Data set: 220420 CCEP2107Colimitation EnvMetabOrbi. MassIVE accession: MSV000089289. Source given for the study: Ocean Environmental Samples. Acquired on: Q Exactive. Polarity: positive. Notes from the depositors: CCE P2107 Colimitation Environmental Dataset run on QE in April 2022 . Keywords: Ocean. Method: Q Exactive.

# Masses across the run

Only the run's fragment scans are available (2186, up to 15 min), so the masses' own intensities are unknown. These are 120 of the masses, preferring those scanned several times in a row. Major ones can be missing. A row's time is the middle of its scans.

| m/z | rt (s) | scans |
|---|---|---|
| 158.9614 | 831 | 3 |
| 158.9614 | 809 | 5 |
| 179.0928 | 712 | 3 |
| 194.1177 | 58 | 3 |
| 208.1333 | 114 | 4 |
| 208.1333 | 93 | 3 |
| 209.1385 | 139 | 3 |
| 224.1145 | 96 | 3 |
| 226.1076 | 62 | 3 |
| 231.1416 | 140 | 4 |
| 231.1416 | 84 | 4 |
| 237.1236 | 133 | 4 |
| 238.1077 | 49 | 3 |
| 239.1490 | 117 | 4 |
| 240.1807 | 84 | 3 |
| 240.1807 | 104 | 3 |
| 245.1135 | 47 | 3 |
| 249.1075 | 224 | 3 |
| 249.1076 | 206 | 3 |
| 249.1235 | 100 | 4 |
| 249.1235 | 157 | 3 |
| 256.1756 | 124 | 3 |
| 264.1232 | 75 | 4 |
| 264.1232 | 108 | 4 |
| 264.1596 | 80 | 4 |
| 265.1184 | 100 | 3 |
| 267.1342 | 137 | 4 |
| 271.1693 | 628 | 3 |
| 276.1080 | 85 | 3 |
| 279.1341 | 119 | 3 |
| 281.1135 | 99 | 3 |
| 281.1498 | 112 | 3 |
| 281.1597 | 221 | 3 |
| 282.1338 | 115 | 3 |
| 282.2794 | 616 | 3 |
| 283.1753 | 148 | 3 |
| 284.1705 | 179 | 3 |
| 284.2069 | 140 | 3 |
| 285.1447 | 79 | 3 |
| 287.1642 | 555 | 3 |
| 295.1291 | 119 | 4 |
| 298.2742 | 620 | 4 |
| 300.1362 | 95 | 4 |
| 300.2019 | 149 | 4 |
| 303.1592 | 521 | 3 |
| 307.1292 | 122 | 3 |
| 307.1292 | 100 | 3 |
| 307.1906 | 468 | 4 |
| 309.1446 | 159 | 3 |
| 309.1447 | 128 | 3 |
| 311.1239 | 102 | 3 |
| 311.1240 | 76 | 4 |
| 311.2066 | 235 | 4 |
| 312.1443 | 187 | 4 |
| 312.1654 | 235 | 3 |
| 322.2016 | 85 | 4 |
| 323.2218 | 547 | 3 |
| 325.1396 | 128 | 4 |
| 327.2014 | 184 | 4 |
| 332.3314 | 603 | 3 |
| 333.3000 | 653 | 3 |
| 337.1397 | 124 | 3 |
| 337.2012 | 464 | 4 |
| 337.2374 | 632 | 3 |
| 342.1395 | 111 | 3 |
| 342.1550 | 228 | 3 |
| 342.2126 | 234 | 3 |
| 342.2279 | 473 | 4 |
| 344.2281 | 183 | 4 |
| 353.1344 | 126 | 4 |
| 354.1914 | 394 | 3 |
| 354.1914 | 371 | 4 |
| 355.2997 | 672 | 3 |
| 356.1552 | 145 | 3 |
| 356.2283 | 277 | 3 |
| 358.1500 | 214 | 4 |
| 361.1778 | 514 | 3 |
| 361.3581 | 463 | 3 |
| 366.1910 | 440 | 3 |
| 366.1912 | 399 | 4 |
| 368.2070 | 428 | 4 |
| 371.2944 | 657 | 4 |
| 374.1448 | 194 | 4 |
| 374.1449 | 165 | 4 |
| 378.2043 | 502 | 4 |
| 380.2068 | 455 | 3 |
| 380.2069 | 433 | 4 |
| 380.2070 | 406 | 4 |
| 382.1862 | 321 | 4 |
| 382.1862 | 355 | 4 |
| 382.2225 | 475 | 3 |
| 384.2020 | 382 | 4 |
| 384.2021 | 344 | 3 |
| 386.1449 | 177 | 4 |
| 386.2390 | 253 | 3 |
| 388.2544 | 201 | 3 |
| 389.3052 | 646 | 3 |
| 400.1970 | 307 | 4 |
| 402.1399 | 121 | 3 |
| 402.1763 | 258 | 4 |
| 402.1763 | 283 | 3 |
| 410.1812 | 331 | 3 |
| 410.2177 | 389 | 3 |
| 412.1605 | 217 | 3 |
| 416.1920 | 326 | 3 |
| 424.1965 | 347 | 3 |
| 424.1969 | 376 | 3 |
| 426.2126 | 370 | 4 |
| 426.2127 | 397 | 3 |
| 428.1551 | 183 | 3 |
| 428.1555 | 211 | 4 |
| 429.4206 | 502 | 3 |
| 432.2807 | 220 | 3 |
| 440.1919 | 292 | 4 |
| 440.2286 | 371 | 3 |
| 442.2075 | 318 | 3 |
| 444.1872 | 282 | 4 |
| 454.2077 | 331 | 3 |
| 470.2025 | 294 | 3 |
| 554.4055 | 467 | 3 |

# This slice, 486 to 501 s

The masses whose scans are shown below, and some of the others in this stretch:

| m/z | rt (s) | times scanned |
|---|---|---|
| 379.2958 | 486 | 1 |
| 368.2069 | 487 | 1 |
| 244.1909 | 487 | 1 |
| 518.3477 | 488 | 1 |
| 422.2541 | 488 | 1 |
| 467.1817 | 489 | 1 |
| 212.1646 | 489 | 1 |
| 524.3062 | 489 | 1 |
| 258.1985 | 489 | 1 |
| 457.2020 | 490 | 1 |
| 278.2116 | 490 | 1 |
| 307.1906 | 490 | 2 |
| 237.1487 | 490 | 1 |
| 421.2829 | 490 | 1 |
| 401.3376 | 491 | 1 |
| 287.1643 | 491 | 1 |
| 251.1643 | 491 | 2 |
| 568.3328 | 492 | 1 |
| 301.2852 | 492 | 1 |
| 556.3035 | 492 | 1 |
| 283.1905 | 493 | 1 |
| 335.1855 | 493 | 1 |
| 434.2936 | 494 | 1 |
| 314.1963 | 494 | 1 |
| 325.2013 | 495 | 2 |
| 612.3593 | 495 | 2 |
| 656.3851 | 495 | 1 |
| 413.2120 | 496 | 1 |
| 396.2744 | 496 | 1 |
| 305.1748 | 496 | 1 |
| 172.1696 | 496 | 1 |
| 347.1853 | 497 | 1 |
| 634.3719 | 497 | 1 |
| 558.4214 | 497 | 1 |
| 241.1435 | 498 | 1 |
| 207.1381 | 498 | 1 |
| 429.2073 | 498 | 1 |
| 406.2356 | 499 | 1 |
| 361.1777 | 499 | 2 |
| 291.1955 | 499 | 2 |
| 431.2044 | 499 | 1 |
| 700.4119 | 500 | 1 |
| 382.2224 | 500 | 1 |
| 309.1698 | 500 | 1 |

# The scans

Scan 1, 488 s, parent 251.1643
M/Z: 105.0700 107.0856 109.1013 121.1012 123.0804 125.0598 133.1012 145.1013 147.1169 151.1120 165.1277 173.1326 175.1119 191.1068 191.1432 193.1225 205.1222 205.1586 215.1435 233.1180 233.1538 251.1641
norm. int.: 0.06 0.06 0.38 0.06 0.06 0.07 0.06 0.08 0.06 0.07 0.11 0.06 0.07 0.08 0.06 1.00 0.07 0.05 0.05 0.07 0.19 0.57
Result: Ion formula C15H23O3+; adduct and structure open. (p = 1.00).
Fragment ions:
  105.0700 = C8H9+
  107.0856 = C8H11+
  109.1013 = C8H13+
  121.1012 = C9H13+
  123.0804 = C8H11O+
  125.0598 = C7H9O2+
  133.1012 = C10H13+
  147.1169 = C11H15+
  151.1120 = C10H15O+
  165.1277 = C11H17O+ loss of C4H6O2
  173.1326 = C13H17+ loss of C2H6O3
  175.1119 = C12H15O+ loss of C3H8O2
  191.1068 = C12H15O2+ loss of C3H8O
  191.1432 = C13H19O+ loss of C2H4O2
  193.1225 = C12H17O2+ loss of C3H6O
  205.1222 = C13H17O2+ loss of C2H6O
  205.1586 = C14H21O+ loss of CH2O2
  215.1435 = C15H19O+ loss of 2 H2O
  233.1538 = C15H21O2+ loss of H2O
  251.1641 = C15H23O3+ precursor

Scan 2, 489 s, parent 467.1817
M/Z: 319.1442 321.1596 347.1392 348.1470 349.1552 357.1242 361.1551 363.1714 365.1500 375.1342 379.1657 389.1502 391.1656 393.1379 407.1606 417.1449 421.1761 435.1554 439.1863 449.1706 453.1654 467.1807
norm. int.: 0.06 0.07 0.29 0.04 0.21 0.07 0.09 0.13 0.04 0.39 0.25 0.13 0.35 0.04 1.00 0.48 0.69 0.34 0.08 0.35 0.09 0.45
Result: Likely formula C25H26N2O7 ([M+H]+, ion C25H27N2O7+). (p = 0.76).
Fragment ions:
  319.1442 = C20H19N2O2+
  321.1596 = C20H21N2O2+
  347.1392 = C21H19N2O3+
  349.1552 = C21H21N2O3+
  357.1242 = C22H17N2O3+
  361.1551 = C22H21N2O3+
  363.1714 = C22H23N2O3+
  365.1500 = C21H21N2O4+
  375.1342 = C22H19N2O4+ loss of C3H8O3
  379.1657 = C22H23N2O4+ loss of C3H4O3
  389.1502 = C23H21N2O4+ loss of C2H6O3
  391.1656 = C23H23N2O4+ loss of C2H4O3
  407.1606 = C23H23N2O5+ loss of C2H4O2
  417.1449 = C24H21N2O5+
  421.1761 = C24H25N2O5+ loss of CH2O2
  435.1554 = C24H23N2O6+ loss of CH4O
  439.1863 = C24H27N2O6+ loss of CO
  449.1706 = C25H25N2O6+ loss of H2O
  453.1654 = C24H25N2O7+ loss of CH2
  467.1807 = C25H27N2O7+ precursor

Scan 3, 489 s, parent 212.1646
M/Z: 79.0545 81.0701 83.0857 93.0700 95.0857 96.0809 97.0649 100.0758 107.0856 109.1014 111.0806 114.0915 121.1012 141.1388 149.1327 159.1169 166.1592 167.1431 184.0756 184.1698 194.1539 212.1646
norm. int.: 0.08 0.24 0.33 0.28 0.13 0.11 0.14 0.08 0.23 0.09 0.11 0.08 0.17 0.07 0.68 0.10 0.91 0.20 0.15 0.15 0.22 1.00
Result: Ion formula C12H22NO2+; adduct and structure open. (p = 1.00).
Fragment ions:
  79.0545 = C6H7+
  81.0701 = C6H9+
  83.0857 = C6H11+
  93.0700 = C7H9+
  95.0857 = C7H11+
  96.0809 = C6H10N+
  97.0649 = C6H9O+
  100.0758 = C5H10NO+
  107.0856 = C8H11+
  109.1014 = C8H13+
  111.0806 = C7H11O+
  114.0915 = C6H12NO+ loss of C6H10O
  121.1012 = C9H13+ loss of C3H9NO2
  149.1327 = C11H17+ loss of CH5NO2
  159.1169 = C12H15+ loss of 2 H2O + NH3
  166.1592 = C11H20N+ loss of CH2O2
  167.1431 = C11H19O+ loss of CH3NO
  184.1698 = C11H22NO+ loss of CO
  194.1539 = C12H20NO+ loss of H2O
  212.1646 = C12H22NO2+ precursor

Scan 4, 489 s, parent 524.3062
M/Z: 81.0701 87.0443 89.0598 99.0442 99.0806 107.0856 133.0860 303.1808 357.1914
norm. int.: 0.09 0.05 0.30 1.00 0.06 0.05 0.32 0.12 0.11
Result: Likely formula C24H42O11 ([M+NH4]+, ion C24H46NO11+). (p = 0.95).
Fragment ions:
  81.0701 = C6H9+
  87.0443 = C4H7O2+
  89.0598 = C4H9O2+
  99.0442 = C5H7O2+
  99.0806 = C6H11O+
  107.0856 = C8H11+
  133.0860 = C6H13O3+
  303.1808 = C15H27O6+

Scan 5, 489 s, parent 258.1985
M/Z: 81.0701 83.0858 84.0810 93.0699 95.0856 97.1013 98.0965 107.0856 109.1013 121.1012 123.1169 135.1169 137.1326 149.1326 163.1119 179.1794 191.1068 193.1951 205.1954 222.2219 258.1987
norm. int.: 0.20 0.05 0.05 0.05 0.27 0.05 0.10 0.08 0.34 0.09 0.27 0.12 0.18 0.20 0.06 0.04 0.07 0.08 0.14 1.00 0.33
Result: Precursor loses HCl to 222.2219. Low-mass fragments fit 149.1326 C11H17+, 137.1326 C10H17+, 135.1169 C10H15+, 123.1169 C9H15+, 121.1012 C9H13+, 109.1013 C8H13+, 107.0856 C8H11+, 98.0965 C6H12N+, 97.1013 C7H13+, 95.0856 C7H11+, 84.0810 C5H10N+, 81.0701 C6H9+.

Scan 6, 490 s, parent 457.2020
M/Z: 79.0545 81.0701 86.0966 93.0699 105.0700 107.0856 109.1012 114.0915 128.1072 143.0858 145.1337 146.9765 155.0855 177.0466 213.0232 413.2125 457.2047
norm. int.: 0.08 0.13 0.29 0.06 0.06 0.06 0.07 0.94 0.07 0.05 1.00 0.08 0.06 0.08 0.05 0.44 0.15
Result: Precursor loses CO2 to 413.2125. Low-mass fragments fit 155.0855 C12H11+, 145.1337 C7H17N2O+, 128.1072 C7H14NO+, 114.0915 C6H12NO+, 109.1012 C8H13+, 107.0856 C8H11+, 105.0700 C8H9+, 93.0699 C7H9+, 86.0966 C5H12N+, 81.0701 C6H9+, 79.0545 C6H7+. Candidate ion formulas, none certain: C22H29N6O3S+ 0.14.

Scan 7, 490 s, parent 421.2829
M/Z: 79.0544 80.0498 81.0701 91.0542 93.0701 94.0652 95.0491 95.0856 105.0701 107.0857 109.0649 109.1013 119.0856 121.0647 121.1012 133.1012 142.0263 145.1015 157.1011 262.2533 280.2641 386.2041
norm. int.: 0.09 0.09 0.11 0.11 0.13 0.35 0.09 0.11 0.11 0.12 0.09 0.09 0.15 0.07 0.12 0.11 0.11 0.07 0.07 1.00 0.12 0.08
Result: Likely formula C20H41N2O5P ([M+H]+, ion C20H42N2O5P+). (p = 0.92). Likely class: Organic phosphoric acids and derivatives.
Fragment ions:
  79.0544 = C6H7+
  80.0498 = C5H6N+
  81.0701 = C6H9+
  91.0542 = C7H7+
  93.0701 = C7H9+
  94.0652 = C6H8N+
  95.0491 = C6H7O+
  95.0856 = C7H11+
  105.0701 = C8H9+
  107.0857 = C8H11+
  109.0649 = C7H9O+
  109.1013 = C8H13+
  119.0856 = C9H11+
  121.0647 = C8H9O+
  121.1012 = C9H13+
  133.1012 = C10H13+
  142.0263 = C2H9NO4P+
  157.1011 = C12H13+
  262.2533 = C18H32N+
  280.2641 = C18H34NO+
Possible structures for C20H41N2O5P [M+H]+ (probability):
  CCCCCCCCCC=CCCC=CC(O)C(N)COP(=O)(O)OCCN (in silico) (0.16)
  something else (0.84)

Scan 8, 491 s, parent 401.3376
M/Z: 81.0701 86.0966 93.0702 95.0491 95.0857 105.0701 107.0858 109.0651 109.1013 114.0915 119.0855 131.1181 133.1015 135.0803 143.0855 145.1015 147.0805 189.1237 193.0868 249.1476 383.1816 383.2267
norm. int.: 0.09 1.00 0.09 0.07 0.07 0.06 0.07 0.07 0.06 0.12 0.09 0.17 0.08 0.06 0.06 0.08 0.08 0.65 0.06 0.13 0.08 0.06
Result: Ion formula probably C22H45N2O4+. This spectrum alone may not be enough to confirm it. (p = 0.52).
Fragment ions:
  81.0701 = C6H9+
  86.0966 = C5H12N+
  93.0702 = C7H9+
  95.0491 = C6H7O+
  95.0857 = C7H11+
  105.0701 = C8H9+
  107.0858 = C8H11+
  109.0651 = C7H9O+
  109.1013 = C8H13+
  114.0915 = C6H12NO+
  119.0855 = C9H11+
  131.1181 = C6H15N2O+
  133.1015 = C10H13+
  135.0803 = C9H11O+
  143.0855 = C11H11+
  147.0805 = C10H11O+
  189.1237 = C8H17N2O3+
  193.0868 = C11H13O3+

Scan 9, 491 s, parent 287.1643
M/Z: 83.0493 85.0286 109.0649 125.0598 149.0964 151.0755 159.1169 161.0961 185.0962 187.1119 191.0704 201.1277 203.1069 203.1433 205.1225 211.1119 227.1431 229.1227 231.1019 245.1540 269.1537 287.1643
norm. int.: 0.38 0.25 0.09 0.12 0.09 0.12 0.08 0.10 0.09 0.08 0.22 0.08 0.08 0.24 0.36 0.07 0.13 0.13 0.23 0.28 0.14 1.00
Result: Ion formula C18H23O3+; adduct and structure open. (p = 0.99).
Fragment ions:
  83.0493 = C5H7O+
  85.0286 = C4H5O2+
  109.0649 = C7H9O+
  125.0598 = C7H9O2+
  149.0964 = C10H13O+
  151.0755 = C9H11O2+
  159.1169 = C12H15+
  161.0961 = C11H13O+
  185.0962 = C13H13O+
  187.1119 = C13H15O+
  191.0704 = C11H11O3+ loss of C7H12
  201.1277 = C14H17O+ loss of C4H6O2
  203.1069 = C13H15O2+ loss of C5H8O
  203.1433 = C14H19O+ loss of C4H4O2
  205.1225 = C13H17O2+ loss of C5H6O
  211.1119 = C15H15O+ loss of C3H8O2
  227.1431 = C16H19O+ loss of C2H4O2
  229.1227 = C15H17O2+ loss of C3H6O
  231.1019 = C14H15O3+ loss of C4H8
  245.1540 = C16H21O2+ loss of C2H2O
  269.1537 = C18H21O2+ loss of H2O
  287.1643 = C18H23O3+ precursor

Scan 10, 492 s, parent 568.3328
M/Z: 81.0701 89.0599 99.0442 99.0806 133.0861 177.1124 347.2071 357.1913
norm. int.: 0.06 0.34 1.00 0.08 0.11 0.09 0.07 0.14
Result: Likely formula C26H46O12 ([M+NH4]+, ion C26H50NO12+). (p = 0.98).
Fragment ions:
  81.0701 = C6H9+
  89.0599 = C4H9O2+
  99.0442 = C5H7O2+
  99.0806 = C6H11O+
  133.0861 = C6H13O3+
  177.1124 = C8H17O4+
  347.2071 = C17H31O7+

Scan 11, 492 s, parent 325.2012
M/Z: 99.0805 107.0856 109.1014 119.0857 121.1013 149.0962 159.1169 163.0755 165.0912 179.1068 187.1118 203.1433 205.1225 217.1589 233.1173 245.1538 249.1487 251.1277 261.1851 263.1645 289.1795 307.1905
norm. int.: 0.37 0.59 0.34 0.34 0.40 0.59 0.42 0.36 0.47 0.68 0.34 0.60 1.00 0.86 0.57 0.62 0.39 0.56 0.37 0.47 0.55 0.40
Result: Ion formula C18H29O5+; adduct and structure open. (p = 1.00).
Fragment ions:
  99.0805 = C6H11O+
  107.0856 = C8H11+
  109.1014 = C8H13+
  119.0857 = C9H11+
  121.1013 = C9H13+
  149.0962 = C10H13O+
  159.1169 = C12H15+
  163.0755 = C10H11O2+
  165.0912 = C10H13O2+
  179.1068 = C11H15O2+
  203.1433 = C14H19O+
  205.1225 = C13H17O2+
  217.1589 = C15H21O+
  245.1538 = C16H21O2+
  249.1487 = C15H21O3+ loss of C3H8O2
  251.1277 = C14H19O4+ loss of C4H10O
  261.1851 = C17H25O2+ loss of CH2O2 + H2O
  263.1645 = C16H23O3+ loss of C2H6O2
  289.1795 = C18H25O3+ loss of 2 H2O
  307.1905 = C18H27O4+ loss of H2O

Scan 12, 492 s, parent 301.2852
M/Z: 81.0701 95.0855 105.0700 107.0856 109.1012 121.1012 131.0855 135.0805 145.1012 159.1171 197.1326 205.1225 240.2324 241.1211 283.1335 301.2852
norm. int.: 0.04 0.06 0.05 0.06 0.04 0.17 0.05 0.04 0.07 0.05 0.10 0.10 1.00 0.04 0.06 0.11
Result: Ion formula probably C17H37N2O2+. (p = 0.57).
Fragment ions:
  81.0701 = C6H9+
  95.0855 = C7H11+
  105.0700 = C8H9+
  107.0856 = C8H11+
  109.1012 = C8H13+
  121.1012 = C9H13+
  131.0855 = C10H11+
  135.0805 = C9H11O+
  159.1171 = C12H15+
  240.2324 = C15H30NO+ loss of C2H7NO
  301.2852 = C17H37N2O2+ precursor
Possible structures for C17H36N2O2 [M+H]+ (probability):
  lauramidopropyl dimethylamine oxide, CCCCCCCCCCCC(=O)NCCC[N+](C)(C)[O-] (0.50)
  something else (0.50)

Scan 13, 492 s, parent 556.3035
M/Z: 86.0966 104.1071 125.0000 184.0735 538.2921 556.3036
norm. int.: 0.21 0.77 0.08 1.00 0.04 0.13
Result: Likely formula C28H46NO8P ([M+H]+, ion C28H47NO8P+). (p = 0.74). Likely class: Glycerophospholipids.
Fragment ions:
  86.0966 = C5H12N+
  104.1071 = C5H14NO+
  125.0000 = C2H6O4P+
  184.0735 = C5H15NO4P+
  538.2921 = C28H45NO7P+ loss of H2O
  556.3036 = C28H47NO8P+ precursor

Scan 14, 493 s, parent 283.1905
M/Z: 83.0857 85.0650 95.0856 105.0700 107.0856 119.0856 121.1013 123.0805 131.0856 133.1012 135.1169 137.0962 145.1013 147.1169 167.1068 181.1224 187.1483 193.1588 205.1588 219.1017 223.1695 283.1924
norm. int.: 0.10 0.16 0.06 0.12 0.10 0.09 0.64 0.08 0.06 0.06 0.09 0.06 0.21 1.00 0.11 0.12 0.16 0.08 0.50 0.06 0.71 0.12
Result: Likely formula C16H26O4 ([M+H]+, ion C16H27O4+). (p = 0.90).
Fragment ions:
  83.0857 = C6H11+
  85.0650 = C5H9O+
  95.0856 = C7H11+
  105.0700 = C8H9+
  107.0856 = C8H11+
  119.0856 = C9H11+
  121.1013 = C9H13+
  123.0805 = C8H11O+
  131.0856 = C10H11+
  133.1012 = C10H13+
  135.1169 = C10H15+
  137.0962 = C9H13O+
  147.1169 = C11H15+
  167.1068 = C10H15O2+
  181.1224 = C11H17O2+
  187.1483 = C14H19+
  193.1588 = C13H21O+ loss of C3H6O3
  205.1588 = C14H21O+ loss of C2H6O3
  223.1695 = C14H23O2+ loss of C2H4O2
  283.1924 = C16H27O4+ precursor

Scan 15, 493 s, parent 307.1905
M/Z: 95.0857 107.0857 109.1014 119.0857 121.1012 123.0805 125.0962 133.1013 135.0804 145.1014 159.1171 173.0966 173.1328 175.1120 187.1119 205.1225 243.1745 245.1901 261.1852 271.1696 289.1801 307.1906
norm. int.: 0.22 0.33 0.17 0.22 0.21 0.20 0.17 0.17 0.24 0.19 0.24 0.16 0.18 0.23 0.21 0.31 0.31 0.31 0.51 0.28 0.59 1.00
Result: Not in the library, but it fragments like parthenolide (C=C1C(=O)OC2C1CCC(C)=CCCC1(C)OC21) offset by +58.0419 = +C3H6O. 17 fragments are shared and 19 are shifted. Ion C18H27O4+, neutral C18H26O4. The scaffold is a hypothesis.
Fragment ions:
  95.0857 = C7H11+
  107.0857 = C8H11+
  109.1014 = C8H13+
  119.0857 = C9H11+
  121.1012 = C9H13+
  123.0805 = C8H11O+
  125.0962 = C8H13O+
  133.1013 = C10H13+
  159.1171 = C12H15+
  173.0966 = C12H13O+
  175.1120 = C12H15O+
  187.1119 = C13H15O+
  205.1225 = C13H17O2+
  243.1745 = C17H23O+ loss of CH2O2 + H2O
  245.1901 = C17H25O+ loss of CH2O3
  261.1852 = C17H25O2+ loss of CH2O2
  271.1696 = C18H23O2+ loss of 2 H2O
  289.1801 = C18H25O3+ loss of H2O
  307.1906 = C18H27O4+ precursor

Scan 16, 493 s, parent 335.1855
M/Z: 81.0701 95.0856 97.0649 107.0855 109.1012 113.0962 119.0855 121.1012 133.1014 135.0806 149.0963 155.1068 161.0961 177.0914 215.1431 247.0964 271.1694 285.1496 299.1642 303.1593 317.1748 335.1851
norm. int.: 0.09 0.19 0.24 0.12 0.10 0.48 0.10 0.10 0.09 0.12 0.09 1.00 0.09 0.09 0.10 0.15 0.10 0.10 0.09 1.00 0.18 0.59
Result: Ion formula C19H27O5+; adduct and structure open. (p = 1.00).
Fragment ions:
  81.0701 = C6H9+
  95.0856 = C7H11+
  97.0649 = C6H9O+
  107.0855 = C8H11+
  109.1012 = C8H13+
  113.0962 = C7H13O+
  119.0855 = C9H11+
  121.1012 = C9H13+
  133.1014 = C10H13+
  135.0806 = C9H11O+
  149.0963 = C10H13O+
  155.1068 = C9H15O2+
  161.0961 = C11H13O+
  177.0914 = C11H13O2+
  215.1431 = C15H19O+
  247.0964 = C14H15O4+ loss of C5H12O
  271.1694 = C18H23O2+ loss of CH2O2 + H2O
  285.1496 = C18H21O3+
  299.1642 = C19H23O3+ loss of 2 H2O
  303.1593 = C18H23O4+ loss of CH4O
  317.1748 = C19H25O4+ loss of H2O
  335.1851 = C19H27O5+ precursor

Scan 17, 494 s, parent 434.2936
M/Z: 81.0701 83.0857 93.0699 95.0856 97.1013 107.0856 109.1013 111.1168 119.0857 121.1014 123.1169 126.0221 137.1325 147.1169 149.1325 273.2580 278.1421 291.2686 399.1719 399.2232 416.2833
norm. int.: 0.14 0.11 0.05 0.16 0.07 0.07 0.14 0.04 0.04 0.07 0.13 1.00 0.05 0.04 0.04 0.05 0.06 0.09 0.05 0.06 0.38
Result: Tentatively the lipid FA 20:1;O amide of taurine (C22H43NO5S, [M+H]+). (p = 0.78).
Fragment ions:
  81.0701 = C6H9+
  83.0857 = C6H11+
  93.0699 = C7H9+
  95.0856 = C7H11+
  97.1013 = C7H13+
  107.0856 = C8H11+
  109.1013 = C8H13+
  111.1168 = C8H15+
  119.0857 = C9H11+
  121.1014 = C9H13+
  123.1169 = C9H15+
  126.0221 = C2H8NO3S+
  137.1325 = C10H17+
  147.1169 = C11H15+
  149.1325 = C11H17+
  273.2580 = C20H33+
  278.1421 = C12H24NO4S+
  291.2686 = C20H35O+
  416.2833 = C22H42NO4S+ loss of H2O

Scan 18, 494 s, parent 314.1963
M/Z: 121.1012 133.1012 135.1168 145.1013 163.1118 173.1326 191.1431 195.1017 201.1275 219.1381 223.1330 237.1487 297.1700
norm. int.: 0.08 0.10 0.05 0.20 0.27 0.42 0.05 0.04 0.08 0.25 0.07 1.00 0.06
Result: Ion formula C16H28NO5+; adduct and structure open. (p = 1.00).
Fragment ions:
  121.1012 = C9H13+
  133.1012 = C10H13+
  135.1168 = C10H15+
  163.1118 = C11H15O+
  173.1326 = C13H17+
  191.1431 = C13H19O+
  195.1017 = C11H15O3+
  201.1275 = C14H17O+
  219.1381 = C14H19O2+
  223.1330 = C13H19O3+ loss of C3H9NO2
  237.1487 = C14H21O3+ loss of C2H7NO2
  297.1700 = C16H25O5+ loss of NH3

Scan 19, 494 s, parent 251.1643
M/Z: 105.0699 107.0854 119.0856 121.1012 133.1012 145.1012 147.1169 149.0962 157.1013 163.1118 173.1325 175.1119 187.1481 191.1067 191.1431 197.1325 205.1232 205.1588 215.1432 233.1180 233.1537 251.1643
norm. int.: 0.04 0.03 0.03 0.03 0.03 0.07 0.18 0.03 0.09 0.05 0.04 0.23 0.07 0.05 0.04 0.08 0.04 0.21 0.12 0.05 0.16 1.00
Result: Likely formula C15H22O3 ([M+H]+, ion C15H23O3+). (p = 0.92).
Fragment ions:
  105.0699 = C8H9+
  107.0854 = C8H11+
  119.0856 = C9H11+
  121.1012 = C9H13+
  133.1012 = C10H13+
  147.1169 = C11H15+
  149.0962 = C10H13O+
  157.1013 = C12H13+
  163.1118 = C11H15O+ loss of C4H8O2
  173.1325 = C13H17+ loss of C2H6O3
  175.1119 = C12H15O+ loss of C3H8O2
  187.1481 = C14H19+ loss of CH2O2 + H2O
  191.1067 = C12H15O2+ loss of C3H8O
  191.1431 = C13H19O+ loss of C2H4O2
  197.1325 = C15H17+ loss of 3 H2O
  205.1232 = C13H17O2+ loss of C2H6O
  205.1588 = C14H21O+ loss of CH2O2
  215.1432 = C15H19O+ loss of 2 H2O
  233.1537 = C15H21O2+ loss of H2O
  251.1643 = C15H23O3+ precursor

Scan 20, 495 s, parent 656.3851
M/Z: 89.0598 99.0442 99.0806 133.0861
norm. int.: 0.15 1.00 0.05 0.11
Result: Likely formula C30H54O14 ([M+NH4]+, ion C30H58NO14+). (p = 0.99). Likely class: Carboxylic acids and derivatives.
Fragment ions:
  89.0598 = C4H9O2+
  99.0442 = C5H7O2+
  99.0806 = C6H11O+
  133.0861 = C6H13O3+

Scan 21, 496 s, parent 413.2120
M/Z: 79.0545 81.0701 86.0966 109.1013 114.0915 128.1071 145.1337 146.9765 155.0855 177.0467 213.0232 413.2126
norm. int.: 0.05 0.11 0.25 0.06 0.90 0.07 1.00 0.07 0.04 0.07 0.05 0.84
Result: Low-mass fragments fit 145.1337 C7H17N2O+, 128.1071 C7H14NO+, 114.0915 C6H12NO+, 109.1013 C8H13+, 86.0966 C5H12N+, 81.0701 C6H9+.

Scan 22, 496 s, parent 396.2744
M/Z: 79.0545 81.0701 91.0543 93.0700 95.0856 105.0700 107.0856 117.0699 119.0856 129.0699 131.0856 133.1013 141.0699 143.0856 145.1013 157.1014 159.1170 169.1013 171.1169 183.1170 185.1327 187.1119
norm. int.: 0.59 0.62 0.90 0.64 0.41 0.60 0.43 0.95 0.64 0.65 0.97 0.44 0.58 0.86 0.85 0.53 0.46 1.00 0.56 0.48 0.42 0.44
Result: Ion formula C22H38NO5+; adduct and structure open. (p = 1.00).
Fragment ions:
  79.0545 = C6H7+
  81.0701 = C6H9+
  91.0543 = C7H7+
  93.0700 = C7H9+
  95.0856 = C7H11+
  105.0700 = C8H9+
  107.0856 = C8H11+
  117.0699 = C9H9+
  119.0856 = C9H11+
  129.0699 = C10H9+
  131.0856 = C10H11+
  133.1013 = C10H13+
  141.0699 = C11H9+
  143.0856 = C11H11+
  157.1014 = C12H13+
  159.1170 = C12H15+
  169.1013 = C13H13+
  171.1169 = C13H15+
  183.1170 = C14H15+
  185.1327 = C14H17+
  187.1119 = C13H15O+

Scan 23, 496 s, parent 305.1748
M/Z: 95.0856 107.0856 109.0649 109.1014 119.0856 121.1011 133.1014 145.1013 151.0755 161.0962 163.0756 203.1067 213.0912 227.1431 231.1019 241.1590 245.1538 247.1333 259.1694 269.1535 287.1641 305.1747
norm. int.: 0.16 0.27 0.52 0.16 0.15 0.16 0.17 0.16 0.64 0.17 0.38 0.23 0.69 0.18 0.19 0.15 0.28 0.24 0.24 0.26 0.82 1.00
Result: Ion formula C18H25O4+; adduct and structure open. (p = 1.00).
Fragment ions:
  95.0856 = C7H11+
  107.0856 = C8H11+
  109.0649 = C7H9O+
  109.1014 = C8H13+
  119.0856 = C9H11+
  121.1011 = C9H13+
  133.1014 = C10H13+
  151.0755 = C9H11O2+
  161.0962 = C11H13O+
  163.0756 = C10H11O2+
  203.1067 = C13H15O2+
  227.1431 = C16H19O+ loss of C2H6O3
  231.1019 = C14H15O3+ loss of C4H10O
  241.1590 = C17H21O+ loss of CH2O2 + H2O
  245.1538 = C16H21O2+ loss of C2H4O2
  247.1333 = C15H19O3+ loss of C3H6O
  259.1694 = C17H23O2+ loss of CH2O2
  269.1535 = C18H21O2+ loss of 2 H2O
  287.1641 = C18H23O3+ loss of H2O
  305.1747 = C18H25O4+ precursor

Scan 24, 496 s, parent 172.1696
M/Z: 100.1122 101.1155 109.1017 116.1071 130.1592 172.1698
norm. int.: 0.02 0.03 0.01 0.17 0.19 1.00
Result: Likely formula C10H21NO ([M+H]+, ion C10H22NO+). (p = 0.97). Likely class: Carboxylic acids and derivatives.
Fragment ions:
  100.1122 = C6H14N+ loss of C4H8O
  109.1017 = C8H13+
  116.1071 = C6H14NO+ loss of C4H8
  130.1592 = C8H20N+ loss of C2H2O
  172.1698 = C10H22NO+ precursor
Possible structures for C10H21NO [M+H]+ (probability):
  N,N-Dibutylacetamide, CCCCN(CCCC)C(C)=O (0.17)
  something else (0.83)

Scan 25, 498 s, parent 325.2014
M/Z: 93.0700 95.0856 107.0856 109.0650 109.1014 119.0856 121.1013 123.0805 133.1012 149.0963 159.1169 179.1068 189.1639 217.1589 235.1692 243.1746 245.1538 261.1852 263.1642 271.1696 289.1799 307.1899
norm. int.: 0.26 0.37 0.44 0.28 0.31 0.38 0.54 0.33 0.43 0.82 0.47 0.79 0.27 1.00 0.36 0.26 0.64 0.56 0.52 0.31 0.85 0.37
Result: Ion formula C18H29O5+; adduct and structure open. (p = 1.00).
Fragment ions:
  93.0700 = C7H9+
  95.0856 = C7H11+
  107.0856 = C8H11+
  109.0650 = C7H9O+
  109.1014 = C8H13+
  119.0856 = C9H11+
  121.1013 = C9H13+
  123.0805 = C8H11O+
  133.1012 = C10H13+
  149.0963 = C10H13O+
  159.1169 = C12H15+
  179.1068 = C11H15O2+
  189.1639 = C14H21+
  217.1589 = C15H21O+
  235.1692 = C15H23O2+ loss of C3H6O3
  243.1746 = C17H23O+
  245.1538 = C16H21O2+
  261.1852 = C17H25O2+ loss of CH2O2 + H2O
  263.1642 = C16H23O3+ loss of C2H6O2
  271.1696 = C18H23O2+ loss of 3 H2O
  289.1799 = C18H25O3+ loss of 2 H2O
  307.1899 = C18H27O4+ loss of H2O

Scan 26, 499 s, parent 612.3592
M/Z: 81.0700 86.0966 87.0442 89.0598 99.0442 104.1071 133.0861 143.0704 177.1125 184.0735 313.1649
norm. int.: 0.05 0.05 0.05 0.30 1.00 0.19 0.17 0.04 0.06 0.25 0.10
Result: Likely formula C28H50O13 ([M+NH4]+, ion C28H54NO13+). (p = 0.96).
Fragment ions:
  81.0700 = C6H9+
  87.0442 = C4H7O2+
  89.0598 = C4H9O2+
  99.0442 = C5H7O2+
  133.0861 = C6H13O3+
  143.0704 = C7H11O3+
  177.1125 = C8H17O4+
  313.1649 = C16H25O6+

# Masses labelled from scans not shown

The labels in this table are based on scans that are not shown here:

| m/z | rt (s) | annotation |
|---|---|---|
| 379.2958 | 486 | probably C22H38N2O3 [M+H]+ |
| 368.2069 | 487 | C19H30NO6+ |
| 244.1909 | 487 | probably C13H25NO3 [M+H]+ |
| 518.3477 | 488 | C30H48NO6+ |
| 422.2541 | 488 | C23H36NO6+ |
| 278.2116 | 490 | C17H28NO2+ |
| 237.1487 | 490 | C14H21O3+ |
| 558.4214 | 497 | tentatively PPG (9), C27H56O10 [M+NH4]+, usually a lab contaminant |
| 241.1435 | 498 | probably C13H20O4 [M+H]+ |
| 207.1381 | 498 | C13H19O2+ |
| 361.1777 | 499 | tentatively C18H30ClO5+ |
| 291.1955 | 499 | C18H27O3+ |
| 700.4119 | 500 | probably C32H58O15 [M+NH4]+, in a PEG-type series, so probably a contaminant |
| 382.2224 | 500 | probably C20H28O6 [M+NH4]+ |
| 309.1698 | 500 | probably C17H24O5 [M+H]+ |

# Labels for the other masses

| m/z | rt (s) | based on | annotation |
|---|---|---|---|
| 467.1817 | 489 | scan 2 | probably C25H26N2O7 [M+H]+ |
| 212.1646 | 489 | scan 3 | C12H22NO2+ |
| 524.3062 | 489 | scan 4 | probably C24H42O11 [M+NH4]+, in a PEG-type series, so probably a contaminant |
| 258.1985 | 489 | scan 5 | unknown |
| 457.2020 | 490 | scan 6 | unknown |
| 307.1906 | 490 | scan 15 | C18H27O4+ |
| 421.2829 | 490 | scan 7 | probably C20H41N2O5P [M+H]+ |
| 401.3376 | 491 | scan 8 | tentatively C22H45N2O4+ |
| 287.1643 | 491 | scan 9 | C18H23O3+ |
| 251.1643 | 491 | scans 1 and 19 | probably C15H22O3 [M+H]+ |
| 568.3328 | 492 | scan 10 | probably C26H46O12 [M+NH4]+, in a PEG-type series, so probably a contaminant |
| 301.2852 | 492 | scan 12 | tentatively C17H37N2O2+ |
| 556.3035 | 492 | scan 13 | probably C28H46NO8P [M+H]+ |
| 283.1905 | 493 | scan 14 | probably C16H26O4 [M+H]+ |
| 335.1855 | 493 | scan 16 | C19H27O5+ |
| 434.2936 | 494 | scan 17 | tentatively FA 20:1;O amide of taurine, C22H43NO5S [M+H]+ |
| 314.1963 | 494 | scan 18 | C16H28NO5+ |
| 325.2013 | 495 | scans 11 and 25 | C18H29O5+ |
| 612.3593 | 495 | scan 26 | probably C28H50O13 [M+NH4]+, in a PEG-type series, so probably a contaminant |
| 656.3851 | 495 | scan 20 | probably C30H54O14 [M+NH4]+, in a PEG-type series, so probably a contaminant |
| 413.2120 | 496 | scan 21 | unknown |
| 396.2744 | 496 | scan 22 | C22H38NO5+ |
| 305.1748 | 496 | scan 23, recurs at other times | C18H25O4+ (perhaps background, or a peak's tail) |
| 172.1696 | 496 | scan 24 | probably C10H21NO [M+H]+ |
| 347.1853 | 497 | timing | probably [M+H-H2O]+ of the molecule that gives 382.2224 (C20H28O6) |
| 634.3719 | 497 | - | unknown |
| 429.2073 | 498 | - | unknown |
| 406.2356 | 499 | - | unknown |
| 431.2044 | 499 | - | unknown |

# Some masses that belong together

- At 500 s, 2 masses probably come from one molecule, C20H28O6: 382.2224 [M+NH4]+ and 347.1853 [M+H-H2O]+.